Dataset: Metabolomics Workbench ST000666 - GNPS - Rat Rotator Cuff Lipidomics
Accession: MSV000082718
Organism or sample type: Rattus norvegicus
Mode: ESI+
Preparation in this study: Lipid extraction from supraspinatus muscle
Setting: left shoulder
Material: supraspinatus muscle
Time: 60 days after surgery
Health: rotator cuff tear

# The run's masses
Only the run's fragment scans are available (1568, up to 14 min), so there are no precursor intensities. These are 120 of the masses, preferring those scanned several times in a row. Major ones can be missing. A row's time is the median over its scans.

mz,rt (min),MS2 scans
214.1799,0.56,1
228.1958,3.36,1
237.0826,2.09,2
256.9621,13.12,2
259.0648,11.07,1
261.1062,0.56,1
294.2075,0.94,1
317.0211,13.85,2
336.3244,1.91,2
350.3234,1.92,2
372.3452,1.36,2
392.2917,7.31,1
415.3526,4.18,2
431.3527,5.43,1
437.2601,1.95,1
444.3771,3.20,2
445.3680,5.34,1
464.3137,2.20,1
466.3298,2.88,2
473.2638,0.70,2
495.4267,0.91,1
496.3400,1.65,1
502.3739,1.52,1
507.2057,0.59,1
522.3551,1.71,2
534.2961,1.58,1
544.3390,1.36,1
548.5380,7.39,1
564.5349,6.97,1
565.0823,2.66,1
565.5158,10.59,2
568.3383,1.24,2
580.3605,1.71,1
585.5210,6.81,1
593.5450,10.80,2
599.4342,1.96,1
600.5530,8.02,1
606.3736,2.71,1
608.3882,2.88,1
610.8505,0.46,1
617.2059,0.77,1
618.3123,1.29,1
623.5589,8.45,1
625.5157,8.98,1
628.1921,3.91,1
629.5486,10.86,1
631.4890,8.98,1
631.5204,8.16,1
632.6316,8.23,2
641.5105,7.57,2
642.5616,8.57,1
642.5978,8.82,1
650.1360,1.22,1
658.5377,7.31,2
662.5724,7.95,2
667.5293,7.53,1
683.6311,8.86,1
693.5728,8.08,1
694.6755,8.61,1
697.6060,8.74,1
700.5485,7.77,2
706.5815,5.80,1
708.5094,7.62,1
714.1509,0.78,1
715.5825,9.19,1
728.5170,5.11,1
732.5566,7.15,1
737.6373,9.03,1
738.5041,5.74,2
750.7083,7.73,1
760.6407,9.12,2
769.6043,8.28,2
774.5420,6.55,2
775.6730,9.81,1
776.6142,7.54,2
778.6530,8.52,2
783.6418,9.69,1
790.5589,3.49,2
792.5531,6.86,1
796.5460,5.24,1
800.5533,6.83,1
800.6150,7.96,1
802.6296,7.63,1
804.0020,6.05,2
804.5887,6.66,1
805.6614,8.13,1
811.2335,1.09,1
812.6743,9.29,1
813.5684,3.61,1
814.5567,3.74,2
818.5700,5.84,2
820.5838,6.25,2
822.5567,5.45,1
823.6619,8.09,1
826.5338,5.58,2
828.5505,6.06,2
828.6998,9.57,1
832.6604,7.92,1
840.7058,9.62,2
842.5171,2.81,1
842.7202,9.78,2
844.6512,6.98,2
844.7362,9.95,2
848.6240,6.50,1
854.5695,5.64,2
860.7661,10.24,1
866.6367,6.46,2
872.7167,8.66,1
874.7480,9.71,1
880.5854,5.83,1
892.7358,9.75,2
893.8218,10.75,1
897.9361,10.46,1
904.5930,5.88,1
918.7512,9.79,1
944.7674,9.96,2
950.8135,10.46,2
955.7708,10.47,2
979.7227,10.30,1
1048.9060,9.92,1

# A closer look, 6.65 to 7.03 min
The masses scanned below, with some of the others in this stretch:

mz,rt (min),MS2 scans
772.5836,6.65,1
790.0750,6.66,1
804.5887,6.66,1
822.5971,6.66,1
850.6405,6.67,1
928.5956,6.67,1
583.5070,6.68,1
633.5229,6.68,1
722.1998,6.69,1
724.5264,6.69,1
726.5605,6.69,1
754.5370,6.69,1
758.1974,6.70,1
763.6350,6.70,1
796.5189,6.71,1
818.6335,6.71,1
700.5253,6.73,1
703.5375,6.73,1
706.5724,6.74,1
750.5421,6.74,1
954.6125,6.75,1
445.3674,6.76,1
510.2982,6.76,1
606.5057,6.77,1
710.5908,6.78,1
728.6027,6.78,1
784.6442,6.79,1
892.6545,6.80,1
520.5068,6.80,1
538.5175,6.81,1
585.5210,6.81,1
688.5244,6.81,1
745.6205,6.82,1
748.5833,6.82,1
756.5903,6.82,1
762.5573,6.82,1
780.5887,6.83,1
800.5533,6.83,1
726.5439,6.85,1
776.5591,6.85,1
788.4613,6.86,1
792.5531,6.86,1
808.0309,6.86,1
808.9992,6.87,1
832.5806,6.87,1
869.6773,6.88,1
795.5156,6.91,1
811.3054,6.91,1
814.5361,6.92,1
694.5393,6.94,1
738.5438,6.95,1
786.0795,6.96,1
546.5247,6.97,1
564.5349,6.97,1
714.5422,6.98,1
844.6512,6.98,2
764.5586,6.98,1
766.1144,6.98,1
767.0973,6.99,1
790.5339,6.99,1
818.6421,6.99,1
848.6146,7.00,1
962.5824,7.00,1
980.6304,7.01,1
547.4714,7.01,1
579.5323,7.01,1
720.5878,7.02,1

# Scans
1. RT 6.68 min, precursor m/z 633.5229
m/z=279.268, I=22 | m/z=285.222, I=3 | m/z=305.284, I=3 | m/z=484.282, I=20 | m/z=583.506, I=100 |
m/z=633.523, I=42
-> Formula candidates: C43H69O3+ 0.76. Top candidate: [M+H]+ of C43H68O3. Assuming C43H69O3+: assigned product ions: 583.506 C39H67O3+, 279.268 C19H35O+. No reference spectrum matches.

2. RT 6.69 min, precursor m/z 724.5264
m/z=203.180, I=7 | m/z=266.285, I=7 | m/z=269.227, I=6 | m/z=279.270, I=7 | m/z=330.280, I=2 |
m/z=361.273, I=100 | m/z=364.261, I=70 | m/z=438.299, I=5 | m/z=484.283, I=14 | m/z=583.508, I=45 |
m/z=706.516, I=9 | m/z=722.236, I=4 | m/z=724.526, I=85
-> Tentatively the lipid PE O-36:5 (C41H74NO7P, [M+H]+). Confidence 0.59.
Annotated peaks:
  724.526 precursor
  706.516 C41H73NO6P+
  583.508 C39H67O3+
  484.283 C25H43NO6P+
  438.299 C21H45NO6P+
  364.261 C18H39NO4P+
  361.273 C23H37O3+
  279.270 C19H35O+
  269.227 C20H29+
  266.285 C18H36N+
  203.180 C15H23+

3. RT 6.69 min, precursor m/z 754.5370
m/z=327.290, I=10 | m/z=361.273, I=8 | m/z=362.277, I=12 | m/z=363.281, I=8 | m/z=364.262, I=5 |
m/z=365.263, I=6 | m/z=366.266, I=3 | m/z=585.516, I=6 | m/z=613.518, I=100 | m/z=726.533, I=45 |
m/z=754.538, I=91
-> Level 3: PE 37:4 | C42H76NO8P | [M+H]+.
Annotated peaks:
  754.538 precursor
  613.518 C40H69O4+
  364.262 C18H39NO4P+
  361.273 C23H37O3+
  327.290 C20H39O3+

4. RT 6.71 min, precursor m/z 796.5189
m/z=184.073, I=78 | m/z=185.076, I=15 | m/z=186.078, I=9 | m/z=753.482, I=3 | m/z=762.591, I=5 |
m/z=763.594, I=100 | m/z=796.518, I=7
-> Ion formula probably C45H76NNaO7P+. Another ion of the same compound would help confirm this.

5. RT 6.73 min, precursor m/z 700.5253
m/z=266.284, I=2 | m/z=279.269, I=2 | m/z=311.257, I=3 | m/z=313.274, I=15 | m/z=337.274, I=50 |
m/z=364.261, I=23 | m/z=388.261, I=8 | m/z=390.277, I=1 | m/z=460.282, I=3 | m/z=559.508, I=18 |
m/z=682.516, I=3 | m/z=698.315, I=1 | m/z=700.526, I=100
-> Tentatively the lipid PE O-34:3 (C39H74NO7P, [M+H]+). Confidence 0.57.
Annotated peaks:
  700.526 precursor
  682.516 C39H73NO6P+
  559.508 C37H67O3+
  460.282 C23H43NO6P+
  388.261 C20H39NO4P+
  364.261 C18H39NO4P+
  337.274 C21H37O3+
  313.274 C19H37O3+
  311.257 C19H35O3+

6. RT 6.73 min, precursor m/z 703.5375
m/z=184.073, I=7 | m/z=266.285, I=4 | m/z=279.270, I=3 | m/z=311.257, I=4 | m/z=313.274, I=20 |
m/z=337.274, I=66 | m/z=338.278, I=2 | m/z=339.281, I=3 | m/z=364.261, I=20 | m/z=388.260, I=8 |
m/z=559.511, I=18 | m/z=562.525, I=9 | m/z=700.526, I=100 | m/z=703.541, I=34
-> Ion formula probably C38H76N2O7P+. Confidence 0.60.
Annotated peaks:
  703.541 precursor
  388.260 C20H39NO4P+
  364.261 C18H39NO4P+
  337.274 C21H37O3+
  313.274 C19H37O3+
  266.285 C18H36N+
  184.073 C5H15NO4P+

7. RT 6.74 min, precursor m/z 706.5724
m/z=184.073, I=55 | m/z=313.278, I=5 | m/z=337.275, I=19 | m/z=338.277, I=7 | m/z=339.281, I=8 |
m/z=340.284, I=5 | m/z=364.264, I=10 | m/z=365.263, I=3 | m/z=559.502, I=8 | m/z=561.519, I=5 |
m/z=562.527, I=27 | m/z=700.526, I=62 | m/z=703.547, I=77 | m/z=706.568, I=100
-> ether phosphatidylcholine; PC O-31:0; C39H80NO7P; [M+H]+.
Annotated peaks:
  706.568 precursor
  340.284 C20H38NO3+
  337.275 C21H37O3+
  184.073 C5H15NO4P+

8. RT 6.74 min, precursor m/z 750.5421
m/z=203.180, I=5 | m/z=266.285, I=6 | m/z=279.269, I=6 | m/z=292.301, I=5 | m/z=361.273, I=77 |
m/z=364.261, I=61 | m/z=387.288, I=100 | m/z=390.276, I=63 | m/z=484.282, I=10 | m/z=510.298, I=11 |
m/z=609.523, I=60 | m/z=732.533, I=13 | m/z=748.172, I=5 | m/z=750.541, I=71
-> C43H77NO7P+; most likely C43H76NO7P as [M+H]+. No structure assigned. Confidence 0.96. Likely class: Glycerophospholipids.
Annotated peaks:
  750.541 precursor
  732.533 C43H75NO6P+
  510.298 C27H45NO6P+
  484.282 C25H43NO6P+
  390.276 C20H41NO4P+
  387.288 C25H39O3+
  364.261 C18H39NO4P+
  361.273 C23H37O3+
  292.301 C20H38N+
  279.269 C19H35O+
  266.285 C18H36N+
  203.180 C15H23+

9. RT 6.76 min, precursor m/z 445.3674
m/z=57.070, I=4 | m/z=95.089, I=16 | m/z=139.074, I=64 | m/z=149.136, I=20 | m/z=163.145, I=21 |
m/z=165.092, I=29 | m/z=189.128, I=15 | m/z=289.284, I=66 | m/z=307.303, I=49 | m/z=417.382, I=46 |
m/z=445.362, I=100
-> Fragments with one fitting formula: 165.092 C10H13O2+, 57.070 C4H9+. No formula scored well. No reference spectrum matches.

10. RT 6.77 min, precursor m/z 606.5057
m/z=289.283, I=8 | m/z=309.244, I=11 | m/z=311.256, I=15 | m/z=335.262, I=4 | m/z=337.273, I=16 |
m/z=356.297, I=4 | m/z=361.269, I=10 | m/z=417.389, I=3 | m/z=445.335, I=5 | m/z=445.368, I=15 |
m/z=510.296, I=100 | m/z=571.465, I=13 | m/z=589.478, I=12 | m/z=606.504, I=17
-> Ion formula probably C37H68NO5+. A better scan would help confirm this.

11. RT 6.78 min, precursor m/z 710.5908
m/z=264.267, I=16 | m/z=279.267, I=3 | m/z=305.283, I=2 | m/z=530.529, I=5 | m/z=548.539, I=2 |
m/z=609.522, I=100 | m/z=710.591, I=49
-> Ion formula probably C42H80NO7+. Another ion of the same compound would help confirm this. Confidence 0.83.
Annotated peaks:
  710.591 precursor
  609.522 C41H69O3+
  530.529 C36H68NO+

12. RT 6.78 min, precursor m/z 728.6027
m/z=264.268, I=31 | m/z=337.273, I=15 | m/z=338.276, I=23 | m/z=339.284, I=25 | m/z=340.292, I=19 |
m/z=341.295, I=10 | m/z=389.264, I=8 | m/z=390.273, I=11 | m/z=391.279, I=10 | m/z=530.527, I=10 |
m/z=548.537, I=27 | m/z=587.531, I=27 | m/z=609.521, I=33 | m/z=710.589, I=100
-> Fragments are those of a hexosylceramide. Mass fits HexCer 18:1;O2/18:0, C42H81NO8, as [M+H]+.
Annotated peaks:
  337.273 C21H37O3+
  264.268 C18H34N+

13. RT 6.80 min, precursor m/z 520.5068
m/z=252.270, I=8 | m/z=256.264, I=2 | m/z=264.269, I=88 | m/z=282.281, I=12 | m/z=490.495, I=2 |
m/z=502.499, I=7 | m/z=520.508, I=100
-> Ion formula C34H66NO2+; adduct and structure open. Confidence 1.00. Likely class: Sphingolipids.
Annotated peaks:
  520.508 precursor
  502.499 C34H64NO+
  282.281 C18H36NO+
  264.269 C18H34N+
  252.270 C17H34N+

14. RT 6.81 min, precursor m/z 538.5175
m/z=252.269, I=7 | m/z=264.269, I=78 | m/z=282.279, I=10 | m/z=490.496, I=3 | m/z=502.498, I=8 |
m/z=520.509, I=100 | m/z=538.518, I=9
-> Cer 18:1;O2/16:0, C34H67NO3, [M+H]+; ceramide by its class-specific fragments. Double-bond positions are not determined.
Annotated peaks:
  538.518 precursor
  520.509 C34H66NO2+
  502.498 C34H64NO+
  282.279 C18H36NO+
  264.269 C18H34N+
  252.269 C17H34N+

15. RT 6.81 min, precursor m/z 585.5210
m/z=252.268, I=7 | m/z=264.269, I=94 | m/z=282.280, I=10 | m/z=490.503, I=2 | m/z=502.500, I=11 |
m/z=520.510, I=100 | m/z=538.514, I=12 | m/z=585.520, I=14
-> Formula candidates: C34H69N2O5+ 0.20. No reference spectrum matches.

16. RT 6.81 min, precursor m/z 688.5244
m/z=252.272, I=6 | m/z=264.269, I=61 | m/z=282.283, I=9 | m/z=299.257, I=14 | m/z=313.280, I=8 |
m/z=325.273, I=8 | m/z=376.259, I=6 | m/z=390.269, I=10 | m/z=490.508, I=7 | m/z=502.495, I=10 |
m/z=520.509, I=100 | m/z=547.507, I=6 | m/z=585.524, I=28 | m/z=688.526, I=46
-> C38H75NO7P+; most likely C38H74NO7P as [M+H]+. No structure assigned. Confidence 0.83. Likely class: Glycerophospholipids. A better scan would help confirm this.
Annotated peaks:
  688.526 precursor
  547.507 C36H67O3+
  520.509 C34H66NO2+
  325.273 C20H37O3+
  299.257 C18H35O3+
  264.269 C18H34N+

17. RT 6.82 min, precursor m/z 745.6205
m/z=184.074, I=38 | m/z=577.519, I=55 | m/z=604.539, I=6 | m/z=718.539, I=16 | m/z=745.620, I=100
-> Lipid: SM 37:1;O2 (C42H85N2O6P, [M+H]+).
Annotated peaks:
  745.620 precursor
  184.074 C5H15NO4P+

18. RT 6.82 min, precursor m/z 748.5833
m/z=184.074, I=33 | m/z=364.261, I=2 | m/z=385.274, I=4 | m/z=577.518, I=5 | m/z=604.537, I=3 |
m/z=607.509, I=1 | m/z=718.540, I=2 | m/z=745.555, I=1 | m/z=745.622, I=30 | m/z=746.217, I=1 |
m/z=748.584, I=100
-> PC 33:0, C41H82NO8P, [M+H]+; phosphatidylcholine by its class-specific fragments.
Annotated peaks:
  748.584 precursor
  718.540 C39H77NO8P+
  577.518 C37H69O4+
  385.274 C25H37O3+
  364.261 C18H39NO4P+
  184.074 C5H15NO4P+

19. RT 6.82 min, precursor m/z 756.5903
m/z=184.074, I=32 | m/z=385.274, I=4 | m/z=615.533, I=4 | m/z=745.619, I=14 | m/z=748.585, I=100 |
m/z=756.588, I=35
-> Ion formula probably C43H83NO7P+. Much of the strong signal is not assigned to this ion.

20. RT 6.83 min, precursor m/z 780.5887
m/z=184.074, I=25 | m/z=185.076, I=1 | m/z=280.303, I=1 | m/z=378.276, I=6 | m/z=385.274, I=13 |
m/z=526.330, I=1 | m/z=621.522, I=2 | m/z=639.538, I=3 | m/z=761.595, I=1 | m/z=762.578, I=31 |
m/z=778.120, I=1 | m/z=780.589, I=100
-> Ion formula probably C45H83NO7P+. Confidence 0.66.
Annotated peaks:
  780.589 precursor
  762.578 C45H81NO6P+
  639.538 C42H71O4+
  385.274 C25H37O3+
  378.276 C19H41NO4P+
  184.074 C5H15NO4P+

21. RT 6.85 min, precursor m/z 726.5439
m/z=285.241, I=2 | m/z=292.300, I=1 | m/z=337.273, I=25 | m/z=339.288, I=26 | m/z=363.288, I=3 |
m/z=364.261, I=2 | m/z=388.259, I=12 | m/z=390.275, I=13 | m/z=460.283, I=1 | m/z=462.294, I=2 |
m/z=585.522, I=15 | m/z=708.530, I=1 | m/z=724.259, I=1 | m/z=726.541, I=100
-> Ion formula C41H77NO7P+; adduct and structure open. Confidence 1.00. Likely class: Glycerophospholipids.
Annotated peaks:
  726.541 precursor
  708.530 C41H75NO6P+
  585.522 C39H69O3+
  460.283 C23H43NO6P+
  390.275 C20H41NO4P+
  364.261 C18H39NO4P+
  337.273 C21H37O3+
  285.241 C17H33O3+

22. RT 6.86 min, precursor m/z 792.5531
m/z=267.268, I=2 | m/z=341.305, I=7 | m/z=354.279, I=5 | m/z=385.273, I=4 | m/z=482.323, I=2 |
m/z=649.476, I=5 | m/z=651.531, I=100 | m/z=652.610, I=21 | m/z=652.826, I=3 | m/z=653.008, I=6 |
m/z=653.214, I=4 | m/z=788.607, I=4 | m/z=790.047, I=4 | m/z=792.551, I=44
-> phosphatidylethanolamine; PE 40:6; C45H78NO8P; [M+H]+.
Annotated peaks:
  792.551 precursor
  649.476 C42H66O3P+
  341.305 C21H41O3+

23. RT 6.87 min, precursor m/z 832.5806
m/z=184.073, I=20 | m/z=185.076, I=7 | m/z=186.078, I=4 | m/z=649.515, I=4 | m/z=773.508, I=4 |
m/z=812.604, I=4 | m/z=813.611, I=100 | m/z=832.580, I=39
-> Ion formula probably C46H84NNaO8P+. A better scan would help confirm this. Much of the strong signal is not assigned to this ion.

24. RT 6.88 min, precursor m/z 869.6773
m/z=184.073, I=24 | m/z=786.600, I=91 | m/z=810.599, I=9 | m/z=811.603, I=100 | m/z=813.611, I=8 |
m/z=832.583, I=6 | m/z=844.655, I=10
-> Ion formula probably C49H94N2O8P+. Confidence 0.80.
Annotated peaks:
  813.611 C45H86N2O8P+
  810.599 C46H85NO8P+
  786.600 C44H85NO8P+
  184.073 C5H15NO4P+

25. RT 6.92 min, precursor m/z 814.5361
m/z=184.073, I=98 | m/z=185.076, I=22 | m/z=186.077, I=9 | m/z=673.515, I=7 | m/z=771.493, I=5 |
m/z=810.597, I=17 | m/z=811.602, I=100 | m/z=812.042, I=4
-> Comes out with scan 22, and the two masses fit one molecule, C45H78NO8P, as [M+H]+ there and [M+Na]+ here. The ion is then C45H78NNaO8P+.

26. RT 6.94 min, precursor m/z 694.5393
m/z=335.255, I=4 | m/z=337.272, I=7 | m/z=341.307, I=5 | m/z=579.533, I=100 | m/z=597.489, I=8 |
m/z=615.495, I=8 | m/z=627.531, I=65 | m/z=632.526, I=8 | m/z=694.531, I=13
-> Ion formula probably C37H77NO8P+. A better scan would help confirm this.

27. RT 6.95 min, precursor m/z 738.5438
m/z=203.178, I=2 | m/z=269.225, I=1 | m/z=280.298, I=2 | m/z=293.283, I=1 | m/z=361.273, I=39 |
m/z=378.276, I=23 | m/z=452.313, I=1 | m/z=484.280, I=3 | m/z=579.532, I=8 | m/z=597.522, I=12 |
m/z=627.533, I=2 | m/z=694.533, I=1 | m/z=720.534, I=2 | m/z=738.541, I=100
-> C42H77NO7P+; most likely C42H76NO7P as [M+H]+. No structure assigned. Confidence 0.99. Likely class: Glycerophospholipids.
Annotated peaks:
  738.541 precursor
  720.534 C42H75NO6P+
  627.533 C41H71O4+
  597.522 C40H69O3+
  484.280 C25H43NO6P+
  378.276 C19H41NO4P+
  361.273 C23H37O3+

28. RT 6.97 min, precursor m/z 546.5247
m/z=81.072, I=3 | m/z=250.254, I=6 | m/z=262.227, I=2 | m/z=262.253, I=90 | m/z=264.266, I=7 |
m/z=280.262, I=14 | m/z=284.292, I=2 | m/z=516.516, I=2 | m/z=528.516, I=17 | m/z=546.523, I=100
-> Ion formula C36H68NO2+; adduct and structure open. Confidence 1.00. Likely class: Fatty Acyls.
Annotated peaks:
  546.523 precursor
  528.516 C36H66NO+
  280.262 C18H34NO+
  262.253 C18H32N+
  250.254 C17H32N+

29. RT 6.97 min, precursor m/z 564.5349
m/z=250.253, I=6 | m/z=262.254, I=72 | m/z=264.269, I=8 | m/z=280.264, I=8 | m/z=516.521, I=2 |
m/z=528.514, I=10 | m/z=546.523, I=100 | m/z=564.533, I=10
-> Tentatively the lipid Cer 36:2;O2 (C36H69NO3, [M+H]+). Confidence 0.58.
Annotated peaks:
  564.533 precursor
  546.523 C36H68NO2+
  528.514 C36H66NO+
  280.264 C18H34NO+
  264.269 C18H34N+
  262.254 C18H32N+
  250.253 C17H32N+

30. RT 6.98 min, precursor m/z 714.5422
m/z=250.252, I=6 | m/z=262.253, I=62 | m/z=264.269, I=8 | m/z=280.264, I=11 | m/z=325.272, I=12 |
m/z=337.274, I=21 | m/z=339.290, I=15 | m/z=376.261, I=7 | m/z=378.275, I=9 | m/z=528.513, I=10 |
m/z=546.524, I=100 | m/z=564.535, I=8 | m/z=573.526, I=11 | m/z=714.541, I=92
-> C40H77NO7P+; most likely C40H76NO7P as [M+H]+. No structure assigned. Confidence 0.77. Likely class: Glycerophospholipids. A better scan would help confirm this.
Annotated peaks:
  714.541 precursor
  573.526 C38H69O3+
  564.535 C36H70NO3+
  546.524 C36H68NO2+
  528.513 C36H66NO+
  376.261 C19H39NO4P+
  339.290 C21H39O3+
  337.274 C21H37O3+
  280.264 C18H34NO+
  264.269 C18H34N+
  262.253 C18H32N+
  250.252 C17H32N+

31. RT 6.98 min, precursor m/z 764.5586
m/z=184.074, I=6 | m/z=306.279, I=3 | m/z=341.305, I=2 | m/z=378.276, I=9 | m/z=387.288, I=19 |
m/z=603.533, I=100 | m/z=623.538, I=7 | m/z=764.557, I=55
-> Ion formula C44H79NO7P+; adduct and structure open. Confidence 0.93. Likely class: Glycerophospholipids.
Annotated peaks:
  764.557 precursor
  603.533 C39H71O4+
  387.288 C25H39O3+
  378.276 C19H41NO4P+
  184.074 C5H15NO4P+

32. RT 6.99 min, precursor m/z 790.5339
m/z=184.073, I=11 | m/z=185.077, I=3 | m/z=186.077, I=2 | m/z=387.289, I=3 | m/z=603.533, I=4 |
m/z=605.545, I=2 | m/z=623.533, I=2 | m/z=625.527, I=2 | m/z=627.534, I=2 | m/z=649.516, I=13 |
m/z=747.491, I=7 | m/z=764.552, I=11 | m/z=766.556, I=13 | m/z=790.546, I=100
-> Ion formula probably C45H77NO8P+.

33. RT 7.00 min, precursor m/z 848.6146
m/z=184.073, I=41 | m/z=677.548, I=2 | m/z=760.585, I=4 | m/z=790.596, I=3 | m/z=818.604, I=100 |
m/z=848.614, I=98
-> Ion formula probably C49H87NO8P+.
Annotated peaks:
  848.614 precursor
  818.604 C48H85NO7P+
  184.073 C5H15NO4P+

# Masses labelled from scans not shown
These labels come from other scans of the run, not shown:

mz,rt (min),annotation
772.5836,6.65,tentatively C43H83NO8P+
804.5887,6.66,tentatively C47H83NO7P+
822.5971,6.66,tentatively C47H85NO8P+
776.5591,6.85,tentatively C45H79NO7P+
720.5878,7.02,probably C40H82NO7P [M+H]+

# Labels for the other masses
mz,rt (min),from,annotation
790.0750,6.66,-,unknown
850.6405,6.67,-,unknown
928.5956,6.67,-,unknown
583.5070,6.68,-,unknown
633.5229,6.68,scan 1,unknown
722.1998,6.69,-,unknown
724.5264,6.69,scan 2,"tentatively PE O-36:5, C41H74NO7P [M+H]+"
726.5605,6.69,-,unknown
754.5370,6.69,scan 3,"PE 37:4, C42H76NO8P [M+H]+"
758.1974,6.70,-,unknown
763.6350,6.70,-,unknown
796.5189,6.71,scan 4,tentatively C45H76NNaO7P+
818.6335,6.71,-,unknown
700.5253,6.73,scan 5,"tentatively PE O-34:3, C39H74NO7P [M+H]+"
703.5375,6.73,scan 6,tentatively C38H76N2O7P+
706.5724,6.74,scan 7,"PC O-31:0, C39H80NO7P [M+H]+"
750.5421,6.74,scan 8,probably C43H76NO7P [M+H]+
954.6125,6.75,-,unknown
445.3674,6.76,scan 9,unknown
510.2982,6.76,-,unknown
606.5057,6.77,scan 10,tentatively C37H68NO5+
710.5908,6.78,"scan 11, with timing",probably [M+H-H2O]+ of the molecule that gives 728.6027 (HexCer 18:1;O2/18:0)
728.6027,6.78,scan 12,"HexCer 18:1;O2/18:0, C42H81NO8 [M+H]+"
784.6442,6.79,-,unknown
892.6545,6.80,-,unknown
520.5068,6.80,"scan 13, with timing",probably [M+H-H2O]+ of the molecule that gives 538.5175 (Cer 18:1;O2/16:0)
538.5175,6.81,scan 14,"Cer 18:1;O2/16:0, C34H67NO3 [M+H]+"
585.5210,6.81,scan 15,unknown
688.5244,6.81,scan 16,probably C38H74NO7P [M+H]+
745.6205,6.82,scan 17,"SM 37:1;O2, C42H85N2O6P [M+H]+"
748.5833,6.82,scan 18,"PC 33:0, C41H82NO8P [M+H]+"
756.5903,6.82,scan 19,tentatively C43H83NO7P+ (the spectrum may be mixed)
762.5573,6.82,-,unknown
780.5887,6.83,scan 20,tentatively C45H83NO7P+
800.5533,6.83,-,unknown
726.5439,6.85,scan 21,C41H77NO7P+
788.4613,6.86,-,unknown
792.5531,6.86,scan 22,"PE 40:6, C45H78NO8P [M+H]+"
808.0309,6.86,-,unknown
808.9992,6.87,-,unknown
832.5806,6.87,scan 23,tentatively C46H84NNaO8P+ (the spectrum may be mixed)
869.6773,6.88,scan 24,tentatively C49H94N2O8P+
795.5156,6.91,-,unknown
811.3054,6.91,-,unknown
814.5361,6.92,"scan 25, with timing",probably [M+Na]+ of the molecule that gives 792.5531 (PE 40:6)
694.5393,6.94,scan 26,tentatively C37H77NO8P+
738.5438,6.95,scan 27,probably C42H76NO7P [M+H]+
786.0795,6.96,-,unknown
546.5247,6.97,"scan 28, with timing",probably [M+H-H2O]+ of the molecule that gives 564.5349 (tentatively Cer 36:2;O2)
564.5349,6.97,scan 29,"tentatively Cer 36:2;O2, C36H69NO3 [M+H]+"
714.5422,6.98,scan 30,probably C40H76NO7P [M+H]+
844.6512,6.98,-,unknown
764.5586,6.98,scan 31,C44H79NO7P+
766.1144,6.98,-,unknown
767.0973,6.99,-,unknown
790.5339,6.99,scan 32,tentatively C45H77NO8P+
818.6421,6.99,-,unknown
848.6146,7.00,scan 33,tentatively C49H87NO8P+
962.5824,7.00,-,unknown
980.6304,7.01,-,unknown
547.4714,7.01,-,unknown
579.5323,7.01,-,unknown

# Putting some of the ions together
- At 6.78 min, 2 masses probably come from one molecule, HexCer 18:1;O2/18:0 (C42H81NO8): 728.6027 [M+H]+ and 710.5908 [M+H-H2O]+.
- At 6.81 min, 2 masses probably come from one molecule, Cer 18:1;O2/16:0 (C34H67NO3): 538.5175 [M+H]+ and 520.5068 [M+H-H2O]+.
- At 6.86 min, 2 masses probably come from one molecule, PE 40:6 (C45H78NO8P): 792.5531 [M+H]+ and 814.5361 [M+Na]+.
- At 6.97 min, 2 masses probably come from one molecule, tentatively Cer 36:2;O2 (C36H69NO3): 564.5349 [M+H]+ and 546.5247 [M+H-H2O]+.